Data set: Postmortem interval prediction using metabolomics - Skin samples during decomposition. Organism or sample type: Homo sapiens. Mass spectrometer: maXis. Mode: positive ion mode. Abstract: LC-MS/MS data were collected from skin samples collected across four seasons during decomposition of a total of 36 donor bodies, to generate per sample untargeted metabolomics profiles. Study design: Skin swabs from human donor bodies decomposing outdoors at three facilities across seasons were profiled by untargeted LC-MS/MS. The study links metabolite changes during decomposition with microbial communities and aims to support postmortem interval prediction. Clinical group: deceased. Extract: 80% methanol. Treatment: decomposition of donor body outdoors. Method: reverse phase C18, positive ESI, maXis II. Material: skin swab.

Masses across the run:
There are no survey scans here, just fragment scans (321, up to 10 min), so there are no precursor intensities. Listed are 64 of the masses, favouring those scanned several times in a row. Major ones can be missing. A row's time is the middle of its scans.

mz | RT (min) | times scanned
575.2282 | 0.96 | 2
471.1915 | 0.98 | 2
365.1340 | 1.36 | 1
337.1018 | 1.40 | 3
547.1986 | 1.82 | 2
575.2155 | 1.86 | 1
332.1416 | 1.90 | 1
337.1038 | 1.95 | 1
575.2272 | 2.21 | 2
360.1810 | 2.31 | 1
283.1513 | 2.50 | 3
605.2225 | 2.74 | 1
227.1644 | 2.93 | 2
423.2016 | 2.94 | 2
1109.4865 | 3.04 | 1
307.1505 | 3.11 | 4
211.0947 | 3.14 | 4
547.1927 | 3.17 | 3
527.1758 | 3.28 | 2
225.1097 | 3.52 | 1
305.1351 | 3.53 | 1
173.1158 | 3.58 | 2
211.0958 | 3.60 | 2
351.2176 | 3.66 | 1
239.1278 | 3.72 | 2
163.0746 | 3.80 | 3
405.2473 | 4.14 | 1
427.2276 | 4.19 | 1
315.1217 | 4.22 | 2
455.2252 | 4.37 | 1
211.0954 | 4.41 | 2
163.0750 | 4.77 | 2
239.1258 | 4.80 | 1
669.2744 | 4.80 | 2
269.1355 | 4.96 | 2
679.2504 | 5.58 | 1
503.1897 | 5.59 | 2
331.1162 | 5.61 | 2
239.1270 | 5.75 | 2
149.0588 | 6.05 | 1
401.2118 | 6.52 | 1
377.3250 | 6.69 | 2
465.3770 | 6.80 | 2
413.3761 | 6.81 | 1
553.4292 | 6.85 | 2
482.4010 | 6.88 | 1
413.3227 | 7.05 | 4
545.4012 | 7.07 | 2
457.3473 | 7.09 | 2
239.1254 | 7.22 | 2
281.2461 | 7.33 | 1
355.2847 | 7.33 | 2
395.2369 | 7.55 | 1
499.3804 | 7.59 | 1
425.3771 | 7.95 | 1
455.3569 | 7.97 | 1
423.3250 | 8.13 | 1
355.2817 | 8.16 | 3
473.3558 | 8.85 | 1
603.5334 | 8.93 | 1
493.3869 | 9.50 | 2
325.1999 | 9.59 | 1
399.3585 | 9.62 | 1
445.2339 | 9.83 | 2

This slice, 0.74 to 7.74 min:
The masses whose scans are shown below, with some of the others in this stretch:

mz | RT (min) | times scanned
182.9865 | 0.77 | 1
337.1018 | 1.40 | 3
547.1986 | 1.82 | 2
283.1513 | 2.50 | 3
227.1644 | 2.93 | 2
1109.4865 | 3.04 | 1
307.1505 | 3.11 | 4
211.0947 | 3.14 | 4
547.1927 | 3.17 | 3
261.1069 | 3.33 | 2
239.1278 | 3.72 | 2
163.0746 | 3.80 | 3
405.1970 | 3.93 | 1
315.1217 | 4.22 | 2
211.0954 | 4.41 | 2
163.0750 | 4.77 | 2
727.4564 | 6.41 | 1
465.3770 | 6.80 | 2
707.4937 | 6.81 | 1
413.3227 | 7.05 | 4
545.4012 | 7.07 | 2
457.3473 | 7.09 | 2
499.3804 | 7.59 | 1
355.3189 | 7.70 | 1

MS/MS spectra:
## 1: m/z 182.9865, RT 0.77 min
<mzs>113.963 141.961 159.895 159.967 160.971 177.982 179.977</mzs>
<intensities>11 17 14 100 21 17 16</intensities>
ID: Reads as inorganic or metal-containing ion. Estimated probability 0.80.

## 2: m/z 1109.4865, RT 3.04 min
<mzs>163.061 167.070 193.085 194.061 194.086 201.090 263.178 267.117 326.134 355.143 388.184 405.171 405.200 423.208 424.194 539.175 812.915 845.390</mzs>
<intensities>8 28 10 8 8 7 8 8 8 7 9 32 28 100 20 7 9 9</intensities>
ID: Tentative composition C54H77O24+. This scan alone may not settle the call. Estimated probability 0.88.
Assigned peaks: 423.208 C33H27+; 405.200 C15H33O12+; 405.171 C25H25O5+; 267.117 C21H15+; 263.178 C20H23+; 201.090 C13H13O2+; 193.085 C11H13O3+; 167.070 C9H11O3+; 163.061 C6H11O5+

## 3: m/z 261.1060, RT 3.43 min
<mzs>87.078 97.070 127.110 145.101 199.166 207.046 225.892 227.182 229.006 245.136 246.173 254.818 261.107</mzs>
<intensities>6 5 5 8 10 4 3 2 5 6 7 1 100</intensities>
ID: Tentative composition C13H18NaO4+. Another ion of the same compound would help confirm this.

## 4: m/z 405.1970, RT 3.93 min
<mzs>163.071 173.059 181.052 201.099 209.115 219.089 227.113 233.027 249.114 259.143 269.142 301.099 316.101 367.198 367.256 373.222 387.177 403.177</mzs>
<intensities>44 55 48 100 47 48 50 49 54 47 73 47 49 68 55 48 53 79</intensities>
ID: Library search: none. No confident formula. Precursor loses C6H10O4 to 259.143.

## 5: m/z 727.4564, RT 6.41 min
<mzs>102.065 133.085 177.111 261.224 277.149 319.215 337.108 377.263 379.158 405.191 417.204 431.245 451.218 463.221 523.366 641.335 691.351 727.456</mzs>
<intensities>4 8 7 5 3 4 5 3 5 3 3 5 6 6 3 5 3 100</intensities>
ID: Tentative composition C37H68NaO12+. The call may need more than this one scan. Estimated probability 0.52.
Structure candidates for C37H68O12 [M+Na]+, most likely first: CCCCCCC(C)(C)c1ccc(OCCOCCOCCOCCOCCOCCOCCOCCOCCOCCOCCO)cc1 0.05; CCCCCCCCCc1ccc(OCCOCCOCCOCCOCCOCCOCCOCCOCCOCCOCCO)cc1 0.05; something else 0.90
Assigned peaks: 727.456 precursor; 463.221 C21H35O11+; 431.245 C18H39O11+; 377.263 C21H38NaO4+; 319.215 C16H31O6+; 261.224 C18H29O+; 177.111 C8H17O4+; 133.085 C6H13O3+

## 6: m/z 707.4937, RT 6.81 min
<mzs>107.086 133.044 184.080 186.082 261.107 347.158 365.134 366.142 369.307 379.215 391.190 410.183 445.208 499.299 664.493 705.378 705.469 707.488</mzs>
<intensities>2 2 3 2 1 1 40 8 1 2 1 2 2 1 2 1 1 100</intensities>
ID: Tentative composition C35H72NaO12+. Another ion of the same compound would help confirm this.

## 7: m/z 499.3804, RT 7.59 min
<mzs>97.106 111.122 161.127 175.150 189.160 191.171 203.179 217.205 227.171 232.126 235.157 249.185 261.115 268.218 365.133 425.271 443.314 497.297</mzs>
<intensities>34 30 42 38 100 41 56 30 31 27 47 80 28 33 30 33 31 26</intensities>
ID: Tentative composition C32H51O4+. This scan alone may not settle the call. Much of the strong signal is not assigned to this ion.

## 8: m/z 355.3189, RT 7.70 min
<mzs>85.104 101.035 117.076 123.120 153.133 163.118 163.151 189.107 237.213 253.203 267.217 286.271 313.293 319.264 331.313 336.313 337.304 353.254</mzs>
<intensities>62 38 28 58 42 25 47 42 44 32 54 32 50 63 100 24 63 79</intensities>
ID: Tentative composition C22H43O3+. Another ion of the same compound would help confirm this. Much of the strong signal is not assigned to this ion.

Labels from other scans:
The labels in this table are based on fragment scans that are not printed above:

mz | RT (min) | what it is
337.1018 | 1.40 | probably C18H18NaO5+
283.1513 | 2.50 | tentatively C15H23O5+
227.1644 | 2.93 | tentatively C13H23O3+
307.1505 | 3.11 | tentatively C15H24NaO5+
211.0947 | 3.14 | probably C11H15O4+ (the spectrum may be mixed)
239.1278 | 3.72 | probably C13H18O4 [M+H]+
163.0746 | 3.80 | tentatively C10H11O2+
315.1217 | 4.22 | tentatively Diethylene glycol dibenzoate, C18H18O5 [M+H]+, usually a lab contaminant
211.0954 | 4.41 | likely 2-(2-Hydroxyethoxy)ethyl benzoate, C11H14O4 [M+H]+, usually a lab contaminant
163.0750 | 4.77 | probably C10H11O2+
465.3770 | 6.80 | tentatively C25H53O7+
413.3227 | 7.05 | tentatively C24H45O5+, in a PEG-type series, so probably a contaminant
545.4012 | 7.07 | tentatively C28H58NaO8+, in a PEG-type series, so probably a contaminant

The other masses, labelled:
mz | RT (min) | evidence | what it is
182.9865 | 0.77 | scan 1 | probably an inorganic or metal-containing ion
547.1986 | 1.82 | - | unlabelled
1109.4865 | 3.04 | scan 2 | tentatively C54H77O24+
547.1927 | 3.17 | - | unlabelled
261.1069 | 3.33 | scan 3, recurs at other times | tentatively C13H18NaO4+ (perhaps background, or a peak's tail)
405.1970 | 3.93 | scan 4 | unlabelled
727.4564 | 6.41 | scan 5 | tentatively C37H68NaO12+
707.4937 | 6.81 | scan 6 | tentatively C35H72NaO12+
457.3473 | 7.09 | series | likely a PEG-type polymer or detergent, in a series with steps of C2H4O
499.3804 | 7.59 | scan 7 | tentatively C32H51O4+ (the spectrum may be mixed)
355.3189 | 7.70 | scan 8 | tentatively C22H43O3+ (the spectrum may be mixed)